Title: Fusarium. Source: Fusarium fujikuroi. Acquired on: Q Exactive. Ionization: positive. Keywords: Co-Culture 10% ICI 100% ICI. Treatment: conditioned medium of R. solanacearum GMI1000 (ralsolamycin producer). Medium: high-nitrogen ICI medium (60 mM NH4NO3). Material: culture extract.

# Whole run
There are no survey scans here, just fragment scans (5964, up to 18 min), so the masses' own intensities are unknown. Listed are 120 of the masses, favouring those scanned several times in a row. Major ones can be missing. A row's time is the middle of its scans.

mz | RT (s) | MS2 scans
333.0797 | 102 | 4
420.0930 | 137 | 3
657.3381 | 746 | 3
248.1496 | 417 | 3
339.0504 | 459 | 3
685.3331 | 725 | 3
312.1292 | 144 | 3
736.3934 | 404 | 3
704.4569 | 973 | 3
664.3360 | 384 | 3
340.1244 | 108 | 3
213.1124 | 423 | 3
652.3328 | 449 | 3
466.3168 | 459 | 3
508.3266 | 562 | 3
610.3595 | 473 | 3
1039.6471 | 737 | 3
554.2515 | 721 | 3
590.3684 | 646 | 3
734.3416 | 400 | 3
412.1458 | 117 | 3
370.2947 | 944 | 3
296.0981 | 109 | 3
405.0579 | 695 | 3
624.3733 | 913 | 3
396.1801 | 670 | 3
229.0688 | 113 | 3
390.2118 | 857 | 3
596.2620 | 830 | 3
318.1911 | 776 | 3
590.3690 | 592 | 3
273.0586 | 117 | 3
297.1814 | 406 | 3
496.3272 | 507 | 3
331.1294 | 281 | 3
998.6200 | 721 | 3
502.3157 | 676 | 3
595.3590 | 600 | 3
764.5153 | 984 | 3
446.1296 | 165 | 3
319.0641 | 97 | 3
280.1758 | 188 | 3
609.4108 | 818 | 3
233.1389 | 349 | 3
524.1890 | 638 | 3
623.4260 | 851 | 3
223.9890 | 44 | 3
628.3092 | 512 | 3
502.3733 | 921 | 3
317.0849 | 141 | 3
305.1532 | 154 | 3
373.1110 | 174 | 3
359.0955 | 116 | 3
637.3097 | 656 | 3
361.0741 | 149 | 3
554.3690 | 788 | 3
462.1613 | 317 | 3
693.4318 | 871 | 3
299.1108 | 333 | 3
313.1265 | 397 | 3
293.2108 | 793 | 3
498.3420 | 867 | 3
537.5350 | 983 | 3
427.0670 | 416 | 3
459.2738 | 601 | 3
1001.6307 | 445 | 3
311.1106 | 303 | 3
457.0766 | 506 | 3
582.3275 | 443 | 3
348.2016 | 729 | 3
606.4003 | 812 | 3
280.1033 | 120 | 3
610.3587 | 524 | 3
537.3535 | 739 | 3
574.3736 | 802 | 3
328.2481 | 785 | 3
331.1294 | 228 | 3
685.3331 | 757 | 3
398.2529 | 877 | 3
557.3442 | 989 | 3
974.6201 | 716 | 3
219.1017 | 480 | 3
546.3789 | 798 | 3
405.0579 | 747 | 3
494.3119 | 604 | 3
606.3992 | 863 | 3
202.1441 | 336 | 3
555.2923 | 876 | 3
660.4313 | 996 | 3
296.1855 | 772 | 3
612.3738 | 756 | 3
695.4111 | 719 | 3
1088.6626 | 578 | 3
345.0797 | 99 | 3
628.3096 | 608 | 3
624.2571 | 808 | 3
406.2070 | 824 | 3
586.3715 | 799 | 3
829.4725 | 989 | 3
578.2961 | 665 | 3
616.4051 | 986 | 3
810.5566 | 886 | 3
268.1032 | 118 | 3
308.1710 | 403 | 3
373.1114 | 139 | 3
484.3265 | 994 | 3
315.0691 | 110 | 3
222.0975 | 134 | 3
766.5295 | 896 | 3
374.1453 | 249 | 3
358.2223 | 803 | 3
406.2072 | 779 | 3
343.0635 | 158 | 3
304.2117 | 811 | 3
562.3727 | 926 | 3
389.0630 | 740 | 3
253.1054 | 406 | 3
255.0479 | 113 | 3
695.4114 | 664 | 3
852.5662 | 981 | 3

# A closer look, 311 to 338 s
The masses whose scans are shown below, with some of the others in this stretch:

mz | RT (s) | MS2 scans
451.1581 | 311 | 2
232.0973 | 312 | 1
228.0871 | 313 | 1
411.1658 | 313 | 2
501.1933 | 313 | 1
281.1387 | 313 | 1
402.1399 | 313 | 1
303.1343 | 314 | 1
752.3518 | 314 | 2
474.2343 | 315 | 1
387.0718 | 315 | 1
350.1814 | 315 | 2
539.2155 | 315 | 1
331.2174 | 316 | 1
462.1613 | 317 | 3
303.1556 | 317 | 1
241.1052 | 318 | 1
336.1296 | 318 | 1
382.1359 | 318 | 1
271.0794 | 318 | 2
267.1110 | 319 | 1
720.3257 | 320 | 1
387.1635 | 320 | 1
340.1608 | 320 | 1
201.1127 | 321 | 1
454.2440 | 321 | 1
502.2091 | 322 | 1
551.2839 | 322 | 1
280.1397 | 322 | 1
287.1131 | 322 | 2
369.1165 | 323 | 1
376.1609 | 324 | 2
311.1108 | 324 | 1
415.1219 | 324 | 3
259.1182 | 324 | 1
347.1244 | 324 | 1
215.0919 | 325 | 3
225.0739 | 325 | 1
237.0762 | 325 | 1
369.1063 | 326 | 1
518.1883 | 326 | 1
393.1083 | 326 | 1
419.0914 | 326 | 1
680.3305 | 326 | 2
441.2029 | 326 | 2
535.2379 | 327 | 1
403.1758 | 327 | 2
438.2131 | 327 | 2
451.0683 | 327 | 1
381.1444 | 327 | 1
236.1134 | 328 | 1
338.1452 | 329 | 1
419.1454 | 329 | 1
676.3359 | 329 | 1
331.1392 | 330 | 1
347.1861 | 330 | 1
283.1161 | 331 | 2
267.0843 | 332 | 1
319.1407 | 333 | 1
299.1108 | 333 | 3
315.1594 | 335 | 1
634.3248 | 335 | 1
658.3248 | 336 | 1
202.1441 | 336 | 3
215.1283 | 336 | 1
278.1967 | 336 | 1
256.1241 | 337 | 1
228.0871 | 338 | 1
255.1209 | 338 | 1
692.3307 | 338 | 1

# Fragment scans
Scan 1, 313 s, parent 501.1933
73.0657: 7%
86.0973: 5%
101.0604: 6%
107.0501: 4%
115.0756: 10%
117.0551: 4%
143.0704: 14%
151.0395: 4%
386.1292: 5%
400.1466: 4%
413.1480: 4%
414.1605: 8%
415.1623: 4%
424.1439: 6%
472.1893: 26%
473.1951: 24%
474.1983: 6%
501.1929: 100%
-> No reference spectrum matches. No formula scored well. Small ions: 117.0551 C5H9O3+, 115.0756 C6H11O2+, 107.0501 C7H7O+, 101.0604 C5H9O2+, 86.0973 C5H12N+, 73.0657 C4H9O+. Possible markers: 86.0973 (leucine or isoleucine immonium).

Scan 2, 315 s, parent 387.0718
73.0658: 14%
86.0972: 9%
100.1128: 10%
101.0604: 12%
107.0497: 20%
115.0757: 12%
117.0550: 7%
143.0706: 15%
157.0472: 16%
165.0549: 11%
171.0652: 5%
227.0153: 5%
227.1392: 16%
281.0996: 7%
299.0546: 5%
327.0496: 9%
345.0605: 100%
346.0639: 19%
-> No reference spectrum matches. No formula scored well. Small ions: 117.0550 C5H9O3+, 115.0757 C6H11O2+, 107.0497 C7H7O+, 101.0604 C5H9O2+, 100.1128 C6H14N+, 86.0972 C5H12N+.

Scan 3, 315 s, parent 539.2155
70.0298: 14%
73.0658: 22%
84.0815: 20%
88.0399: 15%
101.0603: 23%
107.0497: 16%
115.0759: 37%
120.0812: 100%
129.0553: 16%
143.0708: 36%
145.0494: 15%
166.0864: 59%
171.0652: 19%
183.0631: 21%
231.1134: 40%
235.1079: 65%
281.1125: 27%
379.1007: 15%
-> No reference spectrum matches. No formula scored well. Small ions: 129.0553 C6H9O3+, 120.0812 C8H10N+, 115.0759 C6H11O2+, 107.0497 C7H7O+, 101.0603 C5H9O2+, 88.0399 C3H6NO2+, 84.0815 C5H10N+, 73.0658 C4H9O+. Possible markers: 120.0812 (phenylalanine immonium), 84.0815 (lysine or pipecolate immonium).

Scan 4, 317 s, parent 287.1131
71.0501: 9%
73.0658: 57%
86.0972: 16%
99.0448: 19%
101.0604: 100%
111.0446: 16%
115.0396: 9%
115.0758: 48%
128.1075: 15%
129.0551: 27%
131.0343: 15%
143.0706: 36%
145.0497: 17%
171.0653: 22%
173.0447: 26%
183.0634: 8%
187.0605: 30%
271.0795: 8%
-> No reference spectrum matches. No formula scored well. Small ions: 129.0551 C6H9O3+, 128.1075 C7H14NO+, 115.0758 C6H11O2+, 115.0396 C5H7O3+, 111.0446 C6H7O2+, 101.0604 C5H9O2+, 99.0448 C5H7O2+, 86.0972 C5H12N+. Possible markers: 86.0972 (leucine or isoleucine immonium).

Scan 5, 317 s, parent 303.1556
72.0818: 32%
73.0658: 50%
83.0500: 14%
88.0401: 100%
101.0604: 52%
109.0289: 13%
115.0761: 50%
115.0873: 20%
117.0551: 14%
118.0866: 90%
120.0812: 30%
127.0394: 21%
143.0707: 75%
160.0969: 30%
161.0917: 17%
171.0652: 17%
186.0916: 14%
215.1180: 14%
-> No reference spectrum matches. Candidate ion formulas, none certain: C13H23N2O6+ 0.10. Small ions: 127.0394 C6H7O3+, 120.0812 C8H10N+, 118.0866 C5H12NO2+, 117.0551 C5H9O3+, 115.0873 C5H11N2O+, 115.0761 C6H11O2+, 109.0289 C6H5O2+, 101.0604 C5H9O2+, 88.0401 C3H6NO2+, 83.0500 C5H7O+. Possible markers: 120.0812 (phenylalanine immonium).

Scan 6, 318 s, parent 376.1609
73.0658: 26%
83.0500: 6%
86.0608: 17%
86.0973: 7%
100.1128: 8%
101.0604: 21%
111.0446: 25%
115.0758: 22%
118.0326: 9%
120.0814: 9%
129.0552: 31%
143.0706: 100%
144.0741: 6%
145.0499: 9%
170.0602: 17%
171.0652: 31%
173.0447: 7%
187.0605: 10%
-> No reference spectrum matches. Candidate ion formulas, none certain: C16H26NO9+ 0.49; C17H30NO4S2+ 0.28. Small ions: 129.0552 C6H9O3+, 120.0814 C8H10N+, 115.0758 C6H11O2+, 111.0446 C6H7O2+, 101.0604 C5H9O2+, 100.1128 C6H14N+, 86.0973 C5H12N+, 86.0608 C4H8NO+, 83.0500 C5H7O+.

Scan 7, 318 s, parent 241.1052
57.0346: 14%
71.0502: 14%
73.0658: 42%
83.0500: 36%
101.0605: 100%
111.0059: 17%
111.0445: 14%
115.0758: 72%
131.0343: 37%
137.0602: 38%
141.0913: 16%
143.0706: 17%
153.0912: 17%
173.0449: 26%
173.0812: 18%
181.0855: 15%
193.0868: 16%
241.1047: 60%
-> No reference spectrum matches. No formula scored well. Precursor loses C2H4O2 to 181.0855. Small ions: 141.0913 C8H13O2+, 115.0758 C6H11O2+, 101.0605 C5H9O2+, 83.0500 C5H7O+.

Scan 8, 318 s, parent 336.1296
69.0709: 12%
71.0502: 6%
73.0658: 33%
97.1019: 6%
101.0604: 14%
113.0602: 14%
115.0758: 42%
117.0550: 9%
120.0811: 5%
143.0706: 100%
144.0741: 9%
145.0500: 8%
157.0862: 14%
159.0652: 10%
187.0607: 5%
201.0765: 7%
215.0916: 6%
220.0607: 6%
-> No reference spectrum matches. No formula scored well. Small ions: 120.0811 C8H10N+, 117.0550 C5H9O3+, 115.0758 C6H11O2+, 113.0602 C6H9O2+, 101.0604 C5H9O2+, 97.1019 C7H13+.

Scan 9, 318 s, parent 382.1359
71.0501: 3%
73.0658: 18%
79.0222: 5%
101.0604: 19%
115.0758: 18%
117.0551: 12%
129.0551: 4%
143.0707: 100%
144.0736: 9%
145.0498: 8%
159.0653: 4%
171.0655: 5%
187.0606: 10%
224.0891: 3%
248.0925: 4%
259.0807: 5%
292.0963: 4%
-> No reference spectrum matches. No formula scored well. Small ions: 117.0551 C5H9O3+, 115.0758 C6H11O2+, 101.0604 C5H9O2+.

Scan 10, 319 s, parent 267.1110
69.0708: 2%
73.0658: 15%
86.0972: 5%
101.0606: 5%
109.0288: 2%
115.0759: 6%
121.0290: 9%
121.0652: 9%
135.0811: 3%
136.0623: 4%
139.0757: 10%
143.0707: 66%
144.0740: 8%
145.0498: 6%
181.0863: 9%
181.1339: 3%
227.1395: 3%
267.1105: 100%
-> Likely formula C14H16N2O2 ([M+Na]+, ion C14H16N2NaO2+). This ion alone may not settle the call. Estimated probability 0.72.
Peak formulas, by exact mass:
- m/z 267.1105 C14H16N2NaO2+ (precursor)
- m/z 181.0863 C11H12NNa+•
- m/z 139.0757 C8H11O2+ (C6H5N2Na lost)
- m/z 135.0811 C9H11O+ (C5H5N2NaO lost)
- m/z 121.0652 C8H9O+ (C6H7N2NaO lost)
- m/z 121.0290 C7H5O2+ (C7H11N2Na lost)
- m/z 115.0759 C6H11O2+ (C8H5N2Na lost)
- m/z 101.0606 C5H9O2+ (C9H7N2Na lost)
- m/z 86.0972 C5H12N+ (C9H4NNaO2 lost)
- m/z 73.0658 C4H9O+ (C10H7N2NaO lost)

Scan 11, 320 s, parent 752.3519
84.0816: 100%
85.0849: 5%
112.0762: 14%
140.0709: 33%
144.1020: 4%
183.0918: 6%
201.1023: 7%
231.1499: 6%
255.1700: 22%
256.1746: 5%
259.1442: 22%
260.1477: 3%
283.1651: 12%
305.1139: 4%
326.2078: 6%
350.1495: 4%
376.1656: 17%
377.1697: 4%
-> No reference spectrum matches. No formula scored well. Small ions: 140.0709 C7H10NO2+, 112.0762 C6H10NO+, 84.0816 C5H10N+. Possible markers: 84.0816 (lysine or pipecolate immonium).

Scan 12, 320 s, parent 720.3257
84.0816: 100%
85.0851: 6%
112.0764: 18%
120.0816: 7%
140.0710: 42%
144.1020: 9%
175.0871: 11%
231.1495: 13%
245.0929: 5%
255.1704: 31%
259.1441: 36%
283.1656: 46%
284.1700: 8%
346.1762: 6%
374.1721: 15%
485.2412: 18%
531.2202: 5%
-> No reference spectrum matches. No formula scored well. Small ions: 140.0710 C7H10NO2+, 120.0816 C8H10N+, 112.0764 C6H10NO+, 84.0816 C5H10N+. Possible markers: 84.0816 (lysine or pipecolate immonium).

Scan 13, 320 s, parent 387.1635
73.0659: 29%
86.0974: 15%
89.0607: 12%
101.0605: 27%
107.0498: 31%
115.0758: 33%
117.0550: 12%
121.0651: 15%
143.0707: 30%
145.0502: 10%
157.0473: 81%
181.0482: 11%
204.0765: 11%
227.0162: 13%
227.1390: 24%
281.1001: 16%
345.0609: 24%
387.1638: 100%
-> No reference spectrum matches. No formula scored well. Small ions: 145.0502 C6H9O4+, 121.0651 C8H9O+, 117.0550 C5H9O3+, 115.0758 C6H11O2+, 107.0498 C7H7O+, 101.0605 C5H9O2+, 89.0607 C4H9O2+, 86.0974 C5H12N+. Possible markers: 86.0974 (leucine or isoleucine immonium).

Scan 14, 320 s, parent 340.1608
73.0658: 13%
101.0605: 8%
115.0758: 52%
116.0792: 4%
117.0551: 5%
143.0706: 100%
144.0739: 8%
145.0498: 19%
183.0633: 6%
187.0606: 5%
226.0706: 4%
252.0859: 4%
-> Ion formula probably C13H26NO9+. This ion alone may not settle the call. Estimated probability 0.57.
Peak formulas, by exact mass:
- m/z 187.0606 C8H11O5+
- m/z 145.0498 C6H9O4+ (C7H17NO5 lost)
- m/z 117.0551 C5H9O3+
- m/z 115.0758 C6H11O2+
- m/z 101.0605 C5H9O2+
- m/z 73.0658 C4H9O+

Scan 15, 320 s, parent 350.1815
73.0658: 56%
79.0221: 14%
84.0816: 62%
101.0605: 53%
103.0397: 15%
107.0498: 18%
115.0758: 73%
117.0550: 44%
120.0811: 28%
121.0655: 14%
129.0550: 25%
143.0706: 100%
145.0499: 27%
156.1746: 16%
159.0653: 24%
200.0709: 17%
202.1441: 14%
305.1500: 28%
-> Ion formula probably C15H28NO8+. Estimated probability 0.75.
Peak formulas, by exact mass:
- m/z 202.1441 C10H20NO3+ (C5H8O5 lost)
- m/z 159.0653 C7H11O4+ (C8H17NO4 lost)
- m/z 156.1746 C10H22N+ (C5H6O8 lost)
- m/z 145.0499 C6H9O4+
- m/z 129.0550 C6H9O3+
- m/z 121.0655 C8H9O+
- m/z 117.0550 C5H9O3+
- m/z 115.0758 C6H11O2+
- m/z 107.0498 C7H7O+
- m/z 103.0397 C4H7O3+
- m/z 101.0605 C5H9O2+
- m/z 73.0658 C4H9O+

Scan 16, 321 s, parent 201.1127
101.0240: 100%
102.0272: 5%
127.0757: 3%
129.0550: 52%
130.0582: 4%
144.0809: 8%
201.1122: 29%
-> Composition C10H17O4+; not identified further. Estimated probability 0.94.
Peak formulas, by exact mass:
- m/z 201.1122 C10H17O4+ (precursor)
- m/z 129.0550 C6H9O3+ (C4H8O lost)
- m/z 101.0240 C4H5O3+ (C6H12O lost)

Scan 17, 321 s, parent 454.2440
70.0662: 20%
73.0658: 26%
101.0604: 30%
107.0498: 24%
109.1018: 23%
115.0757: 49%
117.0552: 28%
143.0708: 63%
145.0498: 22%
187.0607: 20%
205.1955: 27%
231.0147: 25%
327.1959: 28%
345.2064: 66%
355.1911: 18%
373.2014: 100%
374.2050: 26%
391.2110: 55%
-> Ion formula probably C23H36NO8+. The call may need more than this one scan. Estimated probability 0.58.
Peak formulas, by exact mass:
- m/z 373.2014 C22H29O5+
- m/z 355.1911 C22H27O4+
- m/z 345.2064 C21H29O4+ (C2H7NO4 lost)
- m/z 327.1959 C21H27O3+
- m/z 231.0147 C8H7O8+
- m/z 205.1955 C15H25+
- m/z 187.0607 C8H11O5+
- m/z 145.0498 C6H9O4+
- m/z 117.0552 C5H9O3+
- m/z 115.0757 C6H11O2+
- m/z 109.1018 C8H13+
- m/z 107.0498 C7H7O+
- m/z 101.0604 C5H9O2+
- m/z 73.0658 C4H9O+

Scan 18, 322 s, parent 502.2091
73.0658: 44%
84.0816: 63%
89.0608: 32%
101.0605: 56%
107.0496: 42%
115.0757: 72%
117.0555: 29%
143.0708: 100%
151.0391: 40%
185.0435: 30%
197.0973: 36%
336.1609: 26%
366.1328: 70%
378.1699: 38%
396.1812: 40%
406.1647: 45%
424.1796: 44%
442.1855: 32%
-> Reads as metal adduct ion. Estimated probability 0.54.

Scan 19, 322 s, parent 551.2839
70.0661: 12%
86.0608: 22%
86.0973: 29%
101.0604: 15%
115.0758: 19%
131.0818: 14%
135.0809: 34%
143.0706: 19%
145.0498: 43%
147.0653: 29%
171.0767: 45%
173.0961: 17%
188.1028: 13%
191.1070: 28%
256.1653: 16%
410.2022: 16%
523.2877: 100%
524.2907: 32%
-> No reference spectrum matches. No formula scored well. Small ions: 171.0767 C7H11N2O3+, 135.0809 C9H11O+, 131.0818 C5H11N2O2+, 115.0758 C6H11O2+, 101.0604 C5H9O2+, 86.0973 C5H12N+, 86.0608 C4H8NO+, 70.0661 C4H8N+. Possible markers: 86.0973 (leucine or isoleucine immonium).

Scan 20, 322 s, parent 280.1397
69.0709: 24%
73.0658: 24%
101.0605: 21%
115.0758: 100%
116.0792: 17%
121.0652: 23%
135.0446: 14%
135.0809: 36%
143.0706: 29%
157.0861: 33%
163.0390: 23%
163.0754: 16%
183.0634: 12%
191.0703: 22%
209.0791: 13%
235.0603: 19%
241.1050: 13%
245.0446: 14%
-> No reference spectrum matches. Candidate ion formulas, none certain: C11H22NO7+ 0.24. Small ions: 115.0758 C6H11O2+, 101.0605 C5H9O2+.

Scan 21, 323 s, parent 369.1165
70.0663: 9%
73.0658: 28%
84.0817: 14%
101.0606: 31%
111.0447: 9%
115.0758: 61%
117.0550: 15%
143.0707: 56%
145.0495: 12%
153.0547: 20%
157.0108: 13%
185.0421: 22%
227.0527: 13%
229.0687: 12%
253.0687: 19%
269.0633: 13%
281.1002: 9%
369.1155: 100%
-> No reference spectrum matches. No formula scored well. Small ions: 117.0550 C5H9O3+, 115.0758 C6H11O2+, 111.0447 C6H7O2+, 101.0606 C5H9O2+, 84.0817 C5H10N+. Possible markers: 84.0817 (lysine or pipecolate immonium).

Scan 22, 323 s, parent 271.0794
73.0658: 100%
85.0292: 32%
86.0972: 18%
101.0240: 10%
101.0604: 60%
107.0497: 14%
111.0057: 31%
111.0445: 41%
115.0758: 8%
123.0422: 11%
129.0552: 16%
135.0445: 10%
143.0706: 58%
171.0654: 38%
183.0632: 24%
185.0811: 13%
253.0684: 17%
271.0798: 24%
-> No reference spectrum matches. No formula scored well. Precursor loses C3H2O3 to 185.0811. Small ions: 129.0552 C6H9O3+, 115.0758 C6H11O2+, 111.0445 C6H7O2+, 107.0497 C7H7O+, 101.0604 C5H9O2+, 101.0240 C4H5O3+, 85.0292 C4H5O2+.

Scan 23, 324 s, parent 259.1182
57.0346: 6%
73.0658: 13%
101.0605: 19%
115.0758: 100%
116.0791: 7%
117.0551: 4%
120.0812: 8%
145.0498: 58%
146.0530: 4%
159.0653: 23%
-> Ion formula probably C12H19O6+. This ion alone may not settle the call. Estimated probability 0.56.
Peak formulas, by exact mass:
- m/z 159.0653 C7H11O4+ (C5H8O2 lost)
- m/z 145.0498 C6H9O4+ (C6H10O2 lost)
- m/z 115.0758 C6H11O2+ (C6H8O4 lost)
- m/z 101.0605 C5H9O2+ (C7H10O4 lost)
- m/z 73.0658 C4H9O+ (C8H10O5 lost)
- m/z 57.0346 C3H5O+

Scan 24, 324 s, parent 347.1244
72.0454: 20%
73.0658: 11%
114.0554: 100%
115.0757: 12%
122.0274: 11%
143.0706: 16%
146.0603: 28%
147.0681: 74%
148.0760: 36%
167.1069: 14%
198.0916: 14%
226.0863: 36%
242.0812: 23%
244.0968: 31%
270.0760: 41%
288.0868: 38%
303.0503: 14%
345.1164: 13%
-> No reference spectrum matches. Candidate ion formulas, none certain: C17H19N2O6+ 0.21. Small ions: 115.0757 C6H11O2+, 114.0554 C5H8NO2+, 73.0658 C4H9O+.

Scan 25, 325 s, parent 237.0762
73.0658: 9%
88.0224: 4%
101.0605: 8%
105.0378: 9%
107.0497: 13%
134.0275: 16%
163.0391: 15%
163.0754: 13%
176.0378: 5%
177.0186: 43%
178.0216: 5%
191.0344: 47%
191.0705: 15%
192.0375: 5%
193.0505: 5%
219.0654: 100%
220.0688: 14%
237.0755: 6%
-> [M+H]+ of C12H12O5; best candidate, uncertain: Orthosporin, CC(O)Cc1cc2cc(O)cc(O)c2c(=O)o1. Estimated probability 0.64. Likely class: Isocoumarins and derivatives.
Peak formulas, by exact mass:
- m/z 237.0755 C12H13O5+ (precursor)
- m/z 219.0654 C12H11O4+ (H2O lost)
- m/z 193.0505 C10H9O4+ (C2H4O lost)
- m/z 191.0705 C11H11O3+ (CH2O2 lost)
- m/z 191.0344 C10H7O4+ (C2H6O lost)
- m/z 177.0186 C9H5O4+ (C3H8O lost)
- m/z 163.0754 C10H11O2+ (C2H2O3 lost)
- m/z 163.0391 C9H7O3+ (C3H6O2 lost)
- m/z 107.0497 C7H7O+ (C5H6O4 lost)
- m/z 101.0605 C5H9O2+ (C7H4O3 lost)
- m/z 73.0658 C4H9O+ (C8H4O4 lost)
Possible structures for C12H12O5 [M+H]+ (probability):
- 0.64 Orthosporin, CC(O)Cc1cc2cc(O)cc(O)c2c(=O)o1
- 0.36 not listed

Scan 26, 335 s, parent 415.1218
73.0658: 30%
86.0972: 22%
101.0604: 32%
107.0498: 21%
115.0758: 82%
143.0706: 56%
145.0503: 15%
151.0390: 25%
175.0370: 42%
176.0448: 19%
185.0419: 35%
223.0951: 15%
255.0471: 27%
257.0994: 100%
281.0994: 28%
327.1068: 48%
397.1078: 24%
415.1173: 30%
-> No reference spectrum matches. No formula scored well. Small ions: 145.0503 C6H9O4+, 115.0758 C6H11O2+, 107.0498 C7H7O+, 101.0604 C5H9O2+, 86.0972 C5H12N+, 73.0658 C4H9O+. Possible markers: 86.0972 (leucine or isoleucine immonium).

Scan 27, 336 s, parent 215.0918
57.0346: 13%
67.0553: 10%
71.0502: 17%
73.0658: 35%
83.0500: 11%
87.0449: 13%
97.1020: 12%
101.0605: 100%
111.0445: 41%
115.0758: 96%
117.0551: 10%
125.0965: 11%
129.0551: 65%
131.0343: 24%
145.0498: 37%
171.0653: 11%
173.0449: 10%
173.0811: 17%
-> Ion formula probably C10H15O5+. Estimated probability 0.83.
Peak formulas, by exact mass:
- m/z 173.0811 C8H13O4+ (C2H2O lost)
- m/z 173.0449 C7H9O5+ (C3H6 lost)
- m/z 171.0653 C8H11O4+ (C2H4O lost)
- m/z 145.0498 C6H9O4+ (C4H6O lost)
- m/z 131.0343 C5H7O4+ (C5H8O lost)
- m/z 129.0551 C6H9O3+ (C4H6O2 lost)
- m/z 125.0965 C8H13O+ (C2H2O4 lost)
- m/z 117.0551 C5H9O3+ (C5H6O2 lost)
- m/z 115.0758 C6H11O2+ (C4H4O3 lost)
- m/z 111.0445 C6H7O2+ (C4H8O3 lost)
- m/z 101.0605 C5H9O2+ (C5H6O3 lost)
- m/z 97.1020 C7H13+ (C3H2O5 lost)
- m/z 87.0449 C4H7O2+ (C6H8O3 lost)
- m/z 83.0500 C5H7O+ (C5H8O4 lost)
- m/z 73.0658 C4H9O+ (C6H6O4 lost)
- m/z 71.0502 C4H7O+ (C6H8O4 lost)
- m/z 67.0553 C5H7+ (C5H8O5 lost)
- m/z 57.0346 C3H5O+ (C7H10O4 lost)

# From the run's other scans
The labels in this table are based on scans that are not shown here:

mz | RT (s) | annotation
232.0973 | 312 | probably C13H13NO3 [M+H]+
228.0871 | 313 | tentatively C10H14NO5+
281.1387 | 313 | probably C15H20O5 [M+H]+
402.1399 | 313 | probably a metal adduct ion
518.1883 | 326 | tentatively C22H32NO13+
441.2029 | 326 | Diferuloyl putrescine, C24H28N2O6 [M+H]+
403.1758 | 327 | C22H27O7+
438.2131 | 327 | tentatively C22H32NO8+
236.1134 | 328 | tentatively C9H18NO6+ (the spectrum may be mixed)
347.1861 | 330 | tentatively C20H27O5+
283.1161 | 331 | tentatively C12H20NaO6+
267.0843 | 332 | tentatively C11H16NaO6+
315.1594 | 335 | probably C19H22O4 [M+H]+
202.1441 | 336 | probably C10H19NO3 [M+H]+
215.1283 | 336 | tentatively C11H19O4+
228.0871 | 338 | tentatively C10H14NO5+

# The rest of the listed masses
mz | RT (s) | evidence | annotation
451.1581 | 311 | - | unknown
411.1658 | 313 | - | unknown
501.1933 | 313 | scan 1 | unknown
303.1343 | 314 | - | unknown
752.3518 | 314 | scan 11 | unknown
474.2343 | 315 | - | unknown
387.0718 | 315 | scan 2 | unknown
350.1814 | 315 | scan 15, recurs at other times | tentatively C15H28NO8+ (perhaps background, or a peak's tail)
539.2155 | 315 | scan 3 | unknown
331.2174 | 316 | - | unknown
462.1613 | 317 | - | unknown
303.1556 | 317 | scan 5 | unknown
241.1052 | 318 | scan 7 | unknown
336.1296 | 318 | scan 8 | unknown
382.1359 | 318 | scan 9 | unknown
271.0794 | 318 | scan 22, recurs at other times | unknown (perhaps background, or a peak's tail)
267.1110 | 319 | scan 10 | probably C14H16N2O2 [M+Na]+
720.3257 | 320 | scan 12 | unknown
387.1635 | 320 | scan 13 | unknown
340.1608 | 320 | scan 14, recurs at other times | tentatively C13H26NO9+ (perhaps background, or a peak's tail)
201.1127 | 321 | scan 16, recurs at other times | C10H17O4+ (perhaps background, or a peak's tail)
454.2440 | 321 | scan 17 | tentatively C23H36NO8+
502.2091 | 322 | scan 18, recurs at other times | probably a metal adduct ion (perhaps background, or a peak's tail)
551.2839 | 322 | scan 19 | unknown
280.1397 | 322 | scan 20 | unknown
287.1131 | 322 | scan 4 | unknown
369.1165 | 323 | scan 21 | unknown
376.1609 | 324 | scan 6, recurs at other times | unknown (perhaps background, or a peak's tail)
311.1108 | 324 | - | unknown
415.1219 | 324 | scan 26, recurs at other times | unknown (perhaps background, or a peak's tail)
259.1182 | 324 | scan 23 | tentatively C12H19O6+
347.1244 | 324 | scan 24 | unknown
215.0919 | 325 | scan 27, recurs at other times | tentatively C10H15O5+ (perhaps background, or a peak's tail)
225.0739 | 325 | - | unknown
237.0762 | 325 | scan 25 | tentatively Orthosporin, C12H12O5 [M+H]+
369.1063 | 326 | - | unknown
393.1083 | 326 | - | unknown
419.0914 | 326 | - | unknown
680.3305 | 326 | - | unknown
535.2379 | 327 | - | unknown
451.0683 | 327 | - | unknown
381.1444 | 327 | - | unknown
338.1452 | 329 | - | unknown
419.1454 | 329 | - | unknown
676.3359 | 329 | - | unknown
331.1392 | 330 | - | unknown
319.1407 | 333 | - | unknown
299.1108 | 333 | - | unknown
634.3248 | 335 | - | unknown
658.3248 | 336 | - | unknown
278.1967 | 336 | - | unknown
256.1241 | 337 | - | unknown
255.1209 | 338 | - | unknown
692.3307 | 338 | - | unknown